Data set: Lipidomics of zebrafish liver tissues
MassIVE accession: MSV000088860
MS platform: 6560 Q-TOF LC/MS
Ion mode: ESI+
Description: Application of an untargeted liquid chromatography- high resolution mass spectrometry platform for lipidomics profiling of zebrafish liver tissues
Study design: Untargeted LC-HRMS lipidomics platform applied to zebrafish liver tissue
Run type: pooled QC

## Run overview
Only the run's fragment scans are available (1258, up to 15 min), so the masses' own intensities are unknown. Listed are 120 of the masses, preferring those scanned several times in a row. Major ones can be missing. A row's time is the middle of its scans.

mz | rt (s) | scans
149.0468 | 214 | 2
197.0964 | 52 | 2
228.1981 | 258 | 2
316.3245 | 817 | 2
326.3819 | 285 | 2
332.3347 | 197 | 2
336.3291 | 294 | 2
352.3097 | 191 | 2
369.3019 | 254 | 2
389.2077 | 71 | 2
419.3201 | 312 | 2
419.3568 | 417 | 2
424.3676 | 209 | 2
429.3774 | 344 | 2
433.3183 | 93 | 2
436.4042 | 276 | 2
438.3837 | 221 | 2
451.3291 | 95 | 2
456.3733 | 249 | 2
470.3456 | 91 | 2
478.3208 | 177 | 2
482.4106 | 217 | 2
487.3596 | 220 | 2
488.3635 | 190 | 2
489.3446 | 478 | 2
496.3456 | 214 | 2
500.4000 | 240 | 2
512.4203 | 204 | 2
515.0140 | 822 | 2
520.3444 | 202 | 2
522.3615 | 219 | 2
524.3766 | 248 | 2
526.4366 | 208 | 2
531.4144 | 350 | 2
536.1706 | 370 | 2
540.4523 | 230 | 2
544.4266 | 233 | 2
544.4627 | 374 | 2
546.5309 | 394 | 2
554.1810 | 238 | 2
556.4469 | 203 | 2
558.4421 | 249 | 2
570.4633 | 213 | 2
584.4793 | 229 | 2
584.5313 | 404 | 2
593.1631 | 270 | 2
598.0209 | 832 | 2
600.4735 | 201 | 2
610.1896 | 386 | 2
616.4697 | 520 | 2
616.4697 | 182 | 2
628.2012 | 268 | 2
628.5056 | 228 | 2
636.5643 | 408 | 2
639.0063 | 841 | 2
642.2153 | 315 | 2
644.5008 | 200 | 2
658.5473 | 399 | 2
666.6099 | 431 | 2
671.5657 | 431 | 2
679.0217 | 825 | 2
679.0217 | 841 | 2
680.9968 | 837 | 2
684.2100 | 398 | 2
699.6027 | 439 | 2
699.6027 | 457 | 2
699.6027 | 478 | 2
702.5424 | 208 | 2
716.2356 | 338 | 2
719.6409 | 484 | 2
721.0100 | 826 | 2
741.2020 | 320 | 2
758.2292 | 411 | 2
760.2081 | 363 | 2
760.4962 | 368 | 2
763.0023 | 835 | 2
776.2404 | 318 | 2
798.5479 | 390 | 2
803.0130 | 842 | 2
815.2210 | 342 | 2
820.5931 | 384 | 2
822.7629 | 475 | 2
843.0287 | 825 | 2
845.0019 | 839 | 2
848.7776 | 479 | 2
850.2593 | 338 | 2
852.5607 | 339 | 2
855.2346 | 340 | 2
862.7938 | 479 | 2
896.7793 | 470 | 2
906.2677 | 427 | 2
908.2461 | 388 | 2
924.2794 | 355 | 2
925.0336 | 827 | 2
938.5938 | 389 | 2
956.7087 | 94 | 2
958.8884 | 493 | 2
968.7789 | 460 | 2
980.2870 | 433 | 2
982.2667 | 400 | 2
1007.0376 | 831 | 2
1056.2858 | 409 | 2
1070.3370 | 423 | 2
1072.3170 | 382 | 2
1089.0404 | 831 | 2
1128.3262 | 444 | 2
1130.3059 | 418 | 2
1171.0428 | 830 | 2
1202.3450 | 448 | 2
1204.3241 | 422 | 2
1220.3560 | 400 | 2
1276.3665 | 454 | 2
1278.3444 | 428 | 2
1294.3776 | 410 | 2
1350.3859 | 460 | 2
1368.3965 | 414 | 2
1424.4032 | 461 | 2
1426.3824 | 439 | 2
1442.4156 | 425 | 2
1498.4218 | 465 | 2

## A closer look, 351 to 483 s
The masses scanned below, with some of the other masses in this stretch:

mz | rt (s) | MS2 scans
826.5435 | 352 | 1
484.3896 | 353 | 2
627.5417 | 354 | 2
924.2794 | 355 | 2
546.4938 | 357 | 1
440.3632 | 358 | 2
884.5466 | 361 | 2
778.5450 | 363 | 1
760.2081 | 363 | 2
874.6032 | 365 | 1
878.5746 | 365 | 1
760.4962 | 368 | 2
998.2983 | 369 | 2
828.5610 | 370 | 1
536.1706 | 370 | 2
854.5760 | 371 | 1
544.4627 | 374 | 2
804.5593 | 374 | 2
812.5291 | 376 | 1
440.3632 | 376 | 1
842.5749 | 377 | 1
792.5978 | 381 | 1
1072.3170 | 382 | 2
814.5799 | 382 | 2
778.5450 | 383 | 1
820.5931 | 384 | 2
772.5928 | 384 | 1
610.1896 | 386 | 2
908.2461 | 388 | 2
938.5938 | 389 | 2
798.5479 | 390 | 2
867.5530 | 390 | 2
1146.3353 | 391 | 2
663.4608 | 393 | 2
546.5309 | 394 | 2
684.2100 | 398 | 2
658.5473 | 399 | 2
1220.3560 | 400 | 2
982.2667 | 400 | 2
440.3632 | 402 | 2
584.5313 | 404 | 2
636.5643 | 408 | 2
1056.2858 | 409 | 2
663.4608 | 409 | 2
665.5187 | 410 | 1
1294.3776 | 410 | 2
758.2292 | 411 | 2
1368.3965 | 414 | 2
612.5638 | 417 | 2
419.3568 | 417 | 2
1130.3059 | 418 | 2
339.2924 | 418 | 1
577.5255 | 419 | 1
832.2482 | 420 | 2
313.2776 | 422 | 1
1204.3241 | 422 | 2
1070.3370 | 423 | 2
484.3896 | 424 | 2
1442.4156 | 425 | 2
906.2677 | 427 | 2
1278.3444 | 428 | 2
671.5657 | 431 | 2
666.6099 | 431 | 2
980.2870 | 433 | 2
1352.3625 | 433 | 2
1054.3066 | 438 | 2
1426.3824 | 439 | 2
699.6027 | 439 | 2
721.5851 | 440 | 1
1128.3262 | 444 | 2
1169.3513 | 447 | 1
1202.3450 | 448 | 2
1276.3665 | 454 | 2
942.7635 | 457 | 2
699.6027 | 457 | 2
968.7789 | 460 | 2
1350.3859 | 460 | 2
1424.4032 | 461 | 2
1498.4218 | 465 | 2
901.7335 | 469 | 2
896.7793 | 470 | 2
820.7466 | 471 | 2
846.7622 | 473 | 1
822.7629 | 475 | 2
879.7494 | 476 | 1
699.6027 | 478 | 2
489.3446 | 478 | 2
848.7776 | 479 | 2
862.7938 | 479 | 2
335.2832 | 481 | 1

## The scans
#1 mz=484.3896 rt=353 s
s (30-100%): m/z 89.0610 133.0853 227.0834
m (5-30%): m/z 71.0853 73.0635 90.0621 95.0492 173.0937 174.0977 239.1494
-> Ion formula C24H54NO8+; adduct and structure open. This scan alone may not settle the call.

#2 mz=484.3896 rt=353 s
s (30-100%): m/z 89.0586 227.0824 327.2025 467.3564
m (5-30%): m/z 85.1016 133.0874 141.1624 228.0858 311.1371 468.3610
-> Ion formula C24H54NO8+; adduct and structure open. Likely class: Organooxygen compounds.
Annotated peaks:
- 467.3564 C24H51O8+ loss of NH3
- 327.2025 C14H31O8+
- 89.0586 C4H9O2+
- 85.1016 C6H13+

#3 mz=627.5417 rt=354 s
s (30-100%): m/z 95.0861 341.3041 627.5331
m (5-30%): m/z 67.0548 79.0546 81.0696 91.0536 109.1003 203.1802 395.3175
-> Ion formula probably C41H71O4+. This scan alone may not settle the call.
Annotated peaks:
- 627.5331 precursor
- 395.3175 C24H43O4+
- 341.3041 C21H41O3+
- 203.1802 C15H23+
- 109.1003 C8H13+
- 95.0861 C7H11+
- 91.0536 C7H7+
- 81.0696 C6H9+
- 79.0546 C6H7+
- 67.0548 C5H7+

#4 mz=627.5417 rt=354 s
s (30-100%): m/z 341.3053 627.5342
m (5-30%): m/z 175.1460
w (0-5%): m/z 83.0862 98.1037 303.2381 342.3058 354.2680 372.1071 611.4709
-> Ion formula probably C41H71O4+. This scan alone may not settle the call.
Annotated peaks:
- 627.5342 precursor
- 341.3053 C21H41O3+
- 83.0862 C6H11+

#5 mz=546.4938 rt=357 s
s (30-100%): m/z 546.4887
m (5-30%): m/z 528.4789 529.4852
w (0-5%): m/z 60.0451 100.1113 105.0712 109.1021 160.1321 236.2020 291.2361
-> Ion formula probably C35H64NO3+.
Annotated peaks:
- 546.4887 precursor
- 529.4852 C35H63NO2+•
- 528.4789 C35H62NO2+ loss of H2O
- 236.2020 C15H26NO+
- 160.1321 C8H18NO2+
- 109.1021 C8H13+
- 100.1113 C6H14N+
- 60.0451 C2H6NO+

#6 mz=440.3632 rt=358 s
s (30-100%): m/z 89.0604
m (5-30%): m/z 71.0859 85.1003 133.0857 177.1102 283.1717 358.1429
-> Tentatively CCCCCCCCCCOCCOCCOCCOCCOCCOCCO or a related isomer (C22H46O7, [M+NH4]+). Likely class: Organooxygen compounds.
Annotated peaks:
- 133.0857 C6H13O3+
- 89.0604 C4H9O2+
- 85.1003 C6H13+
- 71.0859 C5H11+

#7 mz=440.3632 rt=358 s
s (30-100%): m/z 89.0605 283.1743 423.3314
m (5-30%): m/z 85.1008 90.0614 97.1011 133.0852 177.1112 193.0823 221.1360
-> Tentatively CCCCCCCCCCOCCOCCOCCOCCOCCOCCO or a related isomer (C22H46O7, [M+NH4]+). Likely class: Organooxygen compounds.
Chance of each structure for C22H46O7 [M+NH4]+:
- CCCCCCCCCCOCCOCCOCCOCCOCCOCCO: 0.42
- CCCCCCCCC(C)OCCOCCOCCOCCOCCOCCO (in silico): 0.05
- CCCCCC(CCC)COCCOCCOCCOCCOCCOCCO: 0.05
- other: 0.48
Annotated peaks:
- 423.3314 C22H47O7+ loss of NH3
- 283.1743 C12H27O7+
- 177.1112 C8H17O4+
- 133.0852 C6H13O3+
- 97.1011 C7H13+
- 89.0605 C4H9O2+
- 85.1008 C6H13+

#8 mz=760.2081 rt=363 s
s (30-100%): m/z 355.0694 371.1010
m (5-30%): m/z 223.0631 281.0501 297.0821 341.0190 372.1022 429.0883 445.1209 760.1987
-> Likely siloxane background ion.

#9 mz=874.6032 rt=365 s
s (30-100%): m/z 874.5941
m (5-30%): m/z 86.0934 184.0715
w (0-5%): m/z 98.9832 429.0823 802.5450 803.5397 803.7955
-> Ion formula probably C50H85NO9P+. This scan alone may not settle the call.

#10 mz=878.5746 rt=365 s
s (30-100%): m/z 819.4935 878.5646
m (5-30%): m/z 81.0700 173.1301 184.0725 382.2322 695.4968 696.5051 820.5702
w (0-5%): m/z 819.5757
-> Ion C50H82NNaO8P+, likely [M+Na]+ of C50H82NO8P; structure open.
Annotated peaks:
- 878.5646 precursor
- 819.4935 C47H73NaO8P+ loss of C3H9N
- 81.0700 C6H9+

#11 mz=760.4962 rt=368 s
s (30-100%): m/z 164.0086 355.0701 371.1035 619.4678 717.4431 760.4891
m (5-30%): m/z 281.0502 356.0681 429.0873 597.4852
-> Mass differences fit C2H8NO4P to 619.4678.

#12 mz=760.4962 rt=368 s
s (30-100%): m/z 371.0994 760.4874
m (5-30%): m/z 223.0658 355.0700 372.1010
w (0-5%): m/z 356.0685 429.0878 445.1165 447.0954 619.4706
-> Ion formula C41H72NNaO8P+; adduct and structure open.

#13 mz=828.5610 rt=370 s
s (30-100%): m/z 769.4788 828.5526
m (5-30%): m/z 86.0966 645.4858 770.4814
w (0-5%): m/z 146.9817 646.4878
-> Ion C46H80NNaO8P+, likely [M+Na]+ of C46H80NO8P; structure open. Likely class: Glycerophospholipids.
Annotated peaks:
- 828.5526 precursor
- 769.4788 C43H71NaO8P+ loss of C3H9N
- 146.9817 C2H5NaO4P+
- 86.0966 C5H12N+

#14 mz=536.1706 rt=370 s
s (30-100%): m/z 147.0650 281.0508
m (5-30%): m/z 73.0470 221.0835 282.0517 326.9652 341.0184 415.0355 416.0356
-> Likely siloxane background ion.

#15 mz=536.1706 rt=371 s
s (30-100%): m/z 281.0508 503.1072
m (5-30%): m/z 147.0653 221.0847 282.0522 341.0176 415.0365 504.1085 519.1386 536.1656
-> Likely siloxane background ion.

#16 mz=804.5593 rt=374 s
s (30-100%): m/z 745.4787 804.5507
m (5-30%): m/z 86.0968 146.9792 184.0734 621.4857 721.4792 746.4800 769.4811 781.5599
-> Probably PC O-36:5;O, C44H80NO8P, as [M+Na]+.
Annotated peaks:
- 804.5507 precursor
- 781.5599 C44H80NO8P+•
- 745.4787 C41H71NaO8P+ loss of C3H9N
- 86.0968 C5H12N+

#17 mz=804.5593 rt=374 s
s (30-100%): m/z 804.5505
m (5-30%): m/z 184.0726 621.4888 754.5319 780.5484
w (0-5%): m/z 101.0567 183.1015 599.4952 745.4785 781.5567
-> Ion formula probably C46H79NO8P+.

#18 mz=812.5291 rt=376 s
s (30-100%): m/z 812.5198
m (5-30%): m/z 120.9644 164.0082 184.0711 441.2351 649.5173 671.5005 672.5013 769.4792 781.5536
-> Ion C45H76NNaO8P+, likely [M+Na]+ of C45H76NO8P; structure open. Likely class: Glycerophospholipids.
Annotated peaks:
- 812.5198 precursor
- 769.4792 C43H71NaO8P+ loss of C2H5N
- 164.0082 C2H8NNaO4P+

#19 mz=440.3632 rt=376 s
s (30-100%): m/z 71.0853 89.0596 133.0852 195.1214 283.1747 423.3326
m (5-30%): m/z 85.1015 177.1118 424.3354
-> Tentatively CCCCCCCCCCOCCOCCOCCOCCOCCOCCO or a related isomer (C22H46O7, [M+NH4]+).
Chance of each structure for C22H46O7 [M+NH4]+:
- CCCCCCCCCCOCCOCCOCCOCCOCCOCCO: 0.42
- CCCCCCCCC(C)OCCOCCOCCOCCOCCOCCO (in silico): 0.05
- CCCCCC(CCC)COCCOCCOCCOCCOCCOCCO: 0.05
- other: 0.48
Annotated peaks:
- 423.3326 C22H47O7+ loss of NH3
- 283.1747 C12H27O7+
- 195.1214 C8H19O5+
- 177.1118 C8H17O4+
- 133.0852 C6H13O3+
- 89.0596 C4H9O2+
- 85.1015 C6H13+
- 71.0853 C5H11+

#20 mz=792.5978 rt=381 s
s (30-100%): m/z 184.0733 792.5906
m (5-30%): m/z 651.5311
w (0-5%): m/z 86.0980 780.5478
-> ether phosphatidylcholine; PC O-38:6; C46H82NO7P; [M+H]+. Only the total of carbons and double bonds is known.
Annotated peaks:
- 792.5906 precursor
- 184.0733 C5H15NO4P+

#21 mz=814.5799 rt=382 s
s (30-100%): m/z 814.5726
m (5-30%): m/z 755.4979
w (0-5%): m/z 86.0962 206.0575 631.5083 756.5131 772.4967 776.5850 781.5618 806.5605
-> Appears at about the same time as scan 20, and the two masses fit one molecule, C46H82NO7P, as [M+H]+ there and [M+Na]+ here. So this ion is probably C46H82NNaO7P+.
Annotated peaks:
- 814.5726 precursor
- 755.4979 C43H73NaO7P+ loss of C3H9N
- 86.0962 C5H12N+

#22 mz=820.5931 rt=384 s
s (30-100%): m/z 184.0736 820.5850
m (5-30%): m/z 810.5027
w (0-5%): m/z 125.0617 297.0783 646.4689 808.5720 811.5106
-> Ion formula probably C47H83NO8P+. Likely class: Glycerophospholipids.
Annotated peaks:
- 820.5850 precursor
- 184.0736 C5H15NO4P+

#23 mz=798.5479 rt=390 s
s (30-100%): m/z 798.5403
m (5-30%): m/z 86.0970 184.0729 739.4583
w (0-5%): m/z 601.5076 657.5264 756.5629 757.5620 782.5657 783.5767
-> Ion formula C42H82KNO8P+; adduct and structure open. Likely class: Glycerophospholipids. This scan alone may not settle the call.
Annotated peaks:
- 798.5403 precursor
- 86.0970 C5H12N+

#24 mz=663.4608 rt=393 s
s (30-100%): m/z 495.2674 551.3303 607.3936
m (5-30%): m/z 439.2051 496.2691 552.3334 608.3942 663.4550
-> [M+H]+ of C42H63O4P, probably Tris(2,4-di-tert-butylphenyl)phosphate, CC(C)(C)c1ccc(OP(=O)(Oc2ccc(C(C)(C)C)cc2C(C)(C)C)Oc2ccc(C(C)(C)C)cc2C(C)(C)C)c(C(C)(C)C)c1. Likely class: Organic phosphoric acids and derivatives.
Chance of each structure for C42H63O4P [M+H]+:
- Tris(2,4-di-tert-butylphenyl)phosphate, CC(C)(C)c1ccc(OP(=O)(Oc2ccc(C(C)(C)C)cc2C(C)(C)C)Oc2ccc(C(C)(C)C)cc2C(C)(C)C)c(C(C)(C)C)c1: 0.82
- other: 0.18
Annotated peaks:
- 663.4550 precursor
- 607.3936 C38H56O4P+ loss of C4H8
- 551.3303 C34H48O4P+
- 495.2674 C30H40O4P+
- 439.2051 C26H32O4P+

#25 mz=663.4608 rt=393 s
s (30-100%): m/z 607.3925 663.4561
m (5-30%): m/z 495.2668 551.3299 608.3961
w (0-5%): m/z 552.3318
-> [M+H]+ of C42H63O4P, probably Tris(2,4-di-tert-butylphenyl)phosphate, CC(C)(C)c1ccc(OP(=O)(Oc2ccc(C(C)(C)C)cc2C(C)(C)C)Oc2ccc(C(C)(C)C)cc2C(C)(C)C)c(C(C)(C)C)c1.
Chance of each structure for C42H63O4P [M+H]+:
- Tris(2,4-di-tert-butylphenyl)phosphate, CC(C)(C)c1ccc(OP(=O)(Oc2ccc(C(C)(C)C)cc2C(C)(C)C)Oc2ccc(C(C)(C)C)cc2C(C)(C)C)c(C(C)(C)C)c1: 0.88
- other: 0.12
Annotated peaks:
- 663.4561 precursor
- 607.3925 C38H56O4P+ loss of C4H8
- 551.3299 C34H48O4P+
- 495.2668 C30H40O4P+

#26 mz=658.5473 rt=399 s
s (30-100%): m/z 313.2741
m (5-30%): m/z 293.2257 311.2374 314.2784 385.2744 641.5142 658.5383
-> Ion formula probably C41H72NO5+.
Annotated peaks:
- 658.5383 precursor
- 641.5142 C41H69O5+ loss of NH3
- 385.2744 C25H37O3+
- 313.2741 C19H37O3+
- 311.2374 C22H31O+
- 293.2257 C22H29+

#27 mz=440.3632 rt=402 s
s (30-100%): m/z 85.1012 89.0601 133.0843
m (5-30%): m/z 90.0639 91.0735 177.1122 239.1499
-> Tentatively CCCCCCCCCCOCCOCCOCCOCCOCCOCCO or a related isomer (C22H46O7, [M+NH4]+). Likely class: Organooxygen compounds.
Chance of each structure for C22H46O7 [M+NH4]+:
- CCCCCCCCCCOCCOCCOCCOCCOCCOCCO: 0.29
- other: 0.71
Annotated peaks:
- 239.1499 C10H23O6+
- 177.1122 C8H17O4+
- 89.0601 C4H9O2+
- 85.1012 C6H13+

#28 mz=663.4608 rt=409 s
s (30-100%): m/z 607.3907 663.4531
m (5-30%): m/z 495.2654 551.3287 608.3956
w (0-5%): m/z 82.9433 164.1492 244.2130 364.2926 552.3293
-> [M+H]+ of C42H63O4P, probably Tris(2,4-di-tert-butylphenyl)phosphate, CC(C)(C)c1ccc(OP(=O)(Oc2ccc(C(C)(C)C)cc2C(C)(C)C)Oc2ccc(C(C)(C)C)cc2C(C)(C)C)c(C(C)(C)C)c1. Likely class: Organic phosphoric acids and derivatives.
Chance of each structure for C42H63O4P [M+H]+:
- Tris(2,4-di-tert-butylphenyl)phosphate, CC(C)(C)c1ccc(OP(=O)(Oc2ccc(C(C)(C)C)cc2C(C)(C)C)Oc2ccc(C(C)(C)C)cc2C(C)(C)C)c(C(C)(C)C)c1: 0.85
- other: 0.15
Annotated peaks:
- 663.4531 precursor
- 607.3907 C38H56O4P+ loss of C4H8
- 551.3287 C34H48O4P+
- 495.2654 C30H40O4P+

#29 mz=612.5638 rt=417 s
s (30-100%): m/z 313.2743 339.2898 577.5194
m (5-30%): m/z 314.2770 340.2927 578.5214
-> diacylglycerol; DG 16:0_18:1; C37H70O5; [M+NH4]+.
Annotated peaks:
- 577.5194 C37H69O4+ loss of H2O + NH3
- 339.2898 C21H39O3+
- 313.2743 C19H37O3+

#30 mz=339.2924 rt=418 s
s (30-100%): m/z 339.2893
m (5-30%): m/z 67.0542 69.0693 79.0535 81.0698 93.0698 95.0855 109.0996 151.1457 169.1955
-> Ion formula C21H39O3+; adduct and structure open.
Annotated peaks:
- 339.2893 precursor
- 169.1955 C12H25+
- 95.0855 C7H11+
- 93.0698 C7H9+
- 81.0698 C6H9+
- 79.0535 C6H7+
- 69.0693 C5H9+
- 67.0542 C5H7+

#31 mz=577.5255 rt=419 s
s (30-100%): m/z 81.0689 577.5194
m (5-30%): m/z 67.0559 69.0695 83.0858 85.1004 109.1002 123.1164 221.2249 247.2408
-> Ion formula C37H69O4+; adduct and structure open.
Annotated peaks:
- 577.5194 precursor
- 247.2408 C18H31+
- 221.2249 C16H29+
- 123.1164 C9H15+
- 109.1002 C8H13+
- 85.1004 C6H13+
- 83.0858 C6H11+
- 81.0689 C6H9+
- 69.0695 C5H9+

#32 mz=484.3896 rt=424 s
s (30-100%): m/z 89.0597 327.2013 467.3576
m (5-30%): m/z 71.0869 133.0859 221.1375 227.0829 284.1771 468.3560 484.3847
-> Tentatively CCCCCCCCCCOCCOCCOCCOCCOCCOCCOCCO or a related isomer (C24H50O8, [M+NH4]+). Likely class: Organooxygen compounds.
Chance of each structure for C24H50O8 [M+NH4]+:
- CCCCCCCCCCOCCOCCOCCOCCOCCOCCOCCO: 0.45
- CCCCCC(CCC)COCCOCCOCCOCCOCCOCCOCCO: 0.06
- CC(C)CCCCCCCOCCOCCOCCOCCOCCOCCOCCO: 0.03
- other: 0.46
Annotated peaks:
- 484.3847 precursor
- 467.3576 C24H51O8+ loss of NH3
- 327.2013 C14H31O8+
- 221.1375 C10H21O5+
- 133.0859 C6H13O3+
- 89.0597 C4H9O2+

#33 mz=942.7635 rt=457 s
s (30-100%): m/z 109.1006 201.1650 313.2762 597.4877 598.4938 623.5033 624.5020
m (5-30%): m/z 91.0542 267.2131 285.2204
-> Ion formula C61H100NO6+; adduct and structure open. Likely class: Glycerolipids.
Annotated peaks:
- 624.5020 C40H66NO4+
- 623.5033 C41H67O4+
- 597.4877 C39H65O4+
- 313.2762 C22H35N+•
- 285.2204 C20H29O+
- 109.1006 C8H13+
- 91.0542 C7H7+

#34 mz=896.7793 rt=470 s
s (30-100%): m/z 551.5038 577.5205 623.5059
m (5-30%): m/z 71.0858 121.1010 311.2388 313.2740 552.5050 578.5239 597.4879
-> [M+NH4]+ of TG 54:6, C57H98O6 (rule-based lipid annotation).
Annotated peaks:
- 623.5059 C41H67O4+
- 597.4879 C39H65O4+
- 577.5205 C37H69O4+
- 551.5038 C35H67O4+
- 313.2740 C19H37O3+
- 121.1010 C9H13+
- 71.0858 C5H11+

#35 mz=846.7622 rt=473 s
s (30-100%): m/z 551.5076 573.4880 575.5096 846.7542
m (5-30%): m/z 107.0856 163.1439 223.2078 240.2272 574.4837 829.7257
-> Ion formula C53H100NO6+; adduct and structure open. Likely class: Glycerolipids.
Annotated peaks:
- 846.7542 precursor
- 829.7257 C53H97O6+ loss of NH3
- 574.4837 C36H64NO4+
- 573.4880 C37H65O4+
- 107.0856 C8H11+

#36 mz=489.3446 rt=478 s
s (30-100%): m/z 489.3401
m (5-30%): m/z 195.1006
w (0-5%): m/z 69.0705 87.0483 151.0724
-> Tentatively CCCCCCCCCCOCCOCCOCCOCCOCCOCCOCCO or a related isomer (C24H50O8, [M+Na]+). Likely class: Organooxygen compounds. Another ion of the same compound would help confirm this.
Annotated peaks:
- 489.3401 precursor
- 195.1006 C11H15O3+
- 69.0705 C5H9+

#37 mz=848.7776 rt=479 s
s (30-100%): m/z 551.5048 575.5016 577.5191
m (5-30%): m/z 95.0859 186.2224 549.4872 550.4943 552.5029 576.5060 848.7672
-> [M+NH4]+ of TG 50:2, C53H98O6 (rule-based lipid annotation).
Annotated peaks:
- 848.7672 precursor
- 577.5191 C37H69O4+
- 575.5016 C37H67O4+
- 551.5048 C35H67O4+
- 549.4872 C35H65O4+
- 186.2224 C12H28N+
- 95.0859 C7H11+

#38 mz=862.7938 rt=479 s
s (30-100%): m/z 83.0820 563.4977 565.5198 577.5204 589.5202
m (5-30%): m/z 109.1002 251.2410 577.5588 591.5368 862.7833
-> Lipid: TG 51:2 (C54H100O6, [M+NH4]+). Sum composition; the individual chains are not resolved.
Annotated peaks:
- 862.7833 precursor
- 591.5368 C38H71O4+
- 589.5202 C38H69O4+
- 577.5204 C37H69O4+
- 565.5198 C36H69O4+
- 109.1002 C8H13+

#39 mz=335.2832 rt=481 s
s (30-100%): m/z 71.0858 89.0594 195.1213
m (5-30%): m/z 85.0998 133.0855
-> Tentatively 2-[2-[2-(2-decoxyethoxy)ethoxy]ethoxy]ethanol, CCCCCCCCCCOCCOCCOCCOCCO or a related isomer (C18H38O5, [M+H]+). Likely class: Organooxygen compounds.
Annotated peaks:
- 195.1213 C8H19O5+
- 71.0858 C5H11+

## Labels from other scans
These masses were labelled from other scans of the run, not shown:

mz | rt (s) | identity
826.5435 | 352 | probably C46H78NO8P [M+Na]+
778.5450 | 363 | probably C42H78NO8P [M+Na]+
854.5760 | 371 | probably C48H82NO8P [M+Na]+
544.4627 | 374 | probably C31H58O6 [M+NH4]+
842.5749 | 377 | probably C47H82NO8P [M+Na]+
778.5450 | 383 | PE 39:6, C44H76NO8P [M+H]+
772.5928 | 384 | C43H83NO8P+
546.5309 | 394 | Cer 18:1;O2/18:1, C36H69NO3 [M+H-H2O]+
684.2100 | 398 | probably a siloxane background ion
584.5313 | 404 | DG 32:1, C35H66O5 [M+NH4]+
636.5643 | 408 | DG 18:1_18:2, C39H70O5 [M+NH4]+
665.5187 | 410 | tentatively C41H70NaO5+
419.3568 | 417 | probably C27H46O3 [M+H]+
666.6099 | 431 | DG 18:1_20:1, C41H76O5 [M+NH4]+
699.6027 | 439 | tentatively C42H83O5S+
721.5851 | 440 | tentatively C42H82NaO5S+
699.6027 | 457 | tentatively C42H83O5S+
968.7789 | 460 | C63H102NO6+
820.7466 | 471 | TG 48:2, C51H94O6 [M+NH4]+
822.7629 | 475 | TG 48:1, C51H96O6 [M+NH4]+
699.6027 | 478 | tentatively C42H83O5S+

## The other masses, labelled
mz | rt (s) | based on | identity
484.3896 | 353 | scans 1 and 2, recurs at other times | probably C24H54NO8+ (perhaps background, or a peak's tail)
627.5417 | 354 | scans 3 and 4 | tentatively C41H71O4+
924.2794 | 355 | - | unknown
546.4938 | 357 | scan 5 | tentatively C35H64NO3+
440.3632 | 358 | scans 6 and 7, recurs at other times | tentatively CCCCCCCCCCOCCOCCOCCOCCOCCOCCO or an isomer, C22H46O7 [M+NH4]+, usually a lab contaminant (perhaps background, or a peak's tail)
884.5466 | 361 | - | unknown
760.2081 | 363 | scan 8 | probably a siloxane background ion
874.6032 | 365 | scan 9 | tentatively C50H85NO9P+
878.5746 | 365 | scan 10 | probably C50H82NO8P [M+Na]+
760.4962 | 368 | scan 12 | probably C41H72NNaO8P+
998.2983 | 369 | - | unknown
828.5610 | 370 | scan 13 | probably C46H80NO8P [M+Na]+
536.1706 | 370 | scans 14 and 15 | probably a siloxane background ion
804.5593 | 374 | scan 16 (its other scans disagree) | likely PC O-36:5;O, C44H80NO8P [M+Na]+
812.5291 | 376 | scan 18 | probably C45H76NO8P [M+Na]+
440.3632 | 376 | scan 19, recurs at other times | tentatively CCCCCCCCCCOCCOCCOCCOCCOCCOCCO or an isomer, C22H46O7 [M+NH4]+, usually a lab contaminant (perhaps background, or a peak's tail)
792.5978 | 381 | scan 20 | PC O-38:6, C46H82NO7P [M+H]+
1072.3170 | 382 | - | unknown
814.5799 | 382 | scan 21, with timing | probably [M+Na]+ of the molecule that gives 792.5978 (PC O-38:6)
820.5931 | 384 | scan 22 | tentatively C47H83NO8P+
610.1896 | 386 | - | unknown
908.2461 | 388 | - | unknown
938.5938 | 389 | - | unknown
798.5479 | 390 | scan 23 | probably C42H82KNO8P+
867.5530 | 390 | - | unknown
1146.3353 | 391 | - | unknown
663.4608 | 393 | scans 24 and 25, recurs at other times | likely Tris(2,4-di-tert-butylphenyl)phosphate, C42H63O4P [M+H]+, usually a lab contaminant (perhaps background, or a peak's tail)
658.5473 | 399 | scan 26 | tentatively C41H72NO5+
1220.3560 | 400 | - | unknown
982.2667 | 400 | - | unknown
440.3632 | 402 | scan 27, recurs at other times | tentatively CCCCCCCCCCOCCOCCOCCOCCOCCOCCO or an isomer, C22H46O7 [M+NH4]+, usually a lab contaminant (perhaps background, or a peak's tail)
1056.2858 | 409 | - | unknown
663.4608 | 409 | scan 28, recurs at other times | likely Tris(2,4-di-tert-butylphenyl)phosphate, C42H63O4P [M+H]+, usually a lab contaminant (perhaps background, or a peak's tail)
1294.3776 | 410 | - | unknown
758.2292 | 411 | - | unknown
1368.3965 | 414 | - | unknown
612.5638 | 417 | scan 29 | DG 16:0_18:1, C37H70O5 [M+NH4]+
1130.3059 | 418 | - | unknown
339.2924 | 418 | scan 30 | C21H39O3+
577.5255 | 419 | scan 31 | C37H69O4+
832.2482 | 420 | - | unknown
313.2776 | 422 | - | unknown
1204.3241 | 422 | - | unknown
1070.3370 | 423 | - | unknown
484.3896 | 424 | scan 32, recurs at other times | tentatively CCCCCCCCCCOCCOCCOCCOCCOCCOCCOCCO or an isomer, C24H50O8 [M+NH4]+, usually a lab contaminant (perhaps background, or a peak's tail)
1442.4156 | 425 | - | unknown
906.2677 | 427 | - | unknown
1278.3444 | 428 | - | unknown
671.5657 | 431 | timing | probably [M+Na]+ of the molecule that gives 666.6099 (DG 18:1_20:1)
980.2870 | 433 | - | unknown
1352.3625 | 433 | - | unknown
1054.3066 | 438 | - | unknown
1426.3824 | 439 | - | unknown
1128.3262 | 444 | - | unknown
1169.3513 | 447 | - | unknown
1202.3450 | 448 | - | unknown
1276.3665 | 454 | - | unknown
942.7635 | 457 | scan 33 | C61H100NO6+
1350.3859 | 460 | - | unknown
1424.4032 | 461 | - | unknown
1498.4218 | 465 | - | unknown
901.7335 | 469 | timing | probably [M+Na]+ of the molecule that gives 896.7793 (TG 54:6)
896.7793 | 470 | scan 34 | TG 54:6, C57H98O6 [M+NH4]+
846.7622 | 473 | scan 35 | C53H100NO6+
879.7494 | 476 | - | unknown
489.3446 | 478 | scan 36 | tentatively CCCCCCCCCCOCCOCCOCCOCCOCCOCCOCCO or an isomer, C24H50O8 [M+Na]+, usually a lab contaminant
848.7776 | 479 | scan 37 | TG 50:2, C53H98O6 [M+NH4]+
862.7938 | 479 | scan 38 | TG 51:2, C54H100O6 [M+NH4]+
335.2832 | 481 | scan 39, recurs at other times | tentatively 2-[2-[2-(2-decoxyethoxy)ethoxy]ethoxy]ethanol or an isomer, C18H38O5 [M+H]+, usually a lab contaminant (perhaps background, or a peak's tail)

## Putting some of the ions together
- At 381 s, 2 masses probably come from one molecule, PC O-38:6 (C46H82NO7P): 792.5978 [M+H]+ and 814.5799 [M+Na]+.
- At 431 s, 2 masses probably come from one molecule, DG 18:1_20:1 (C41H76O5): 666.6099 [M+NH4]+ and 671.5657 [M+Na]+.
- At 470 s, 2 masses probably come from one molecule, TG 54:6 (C57H98O6): 896.7793 [M+NH4]+ and 901.7335 [M+Na]+.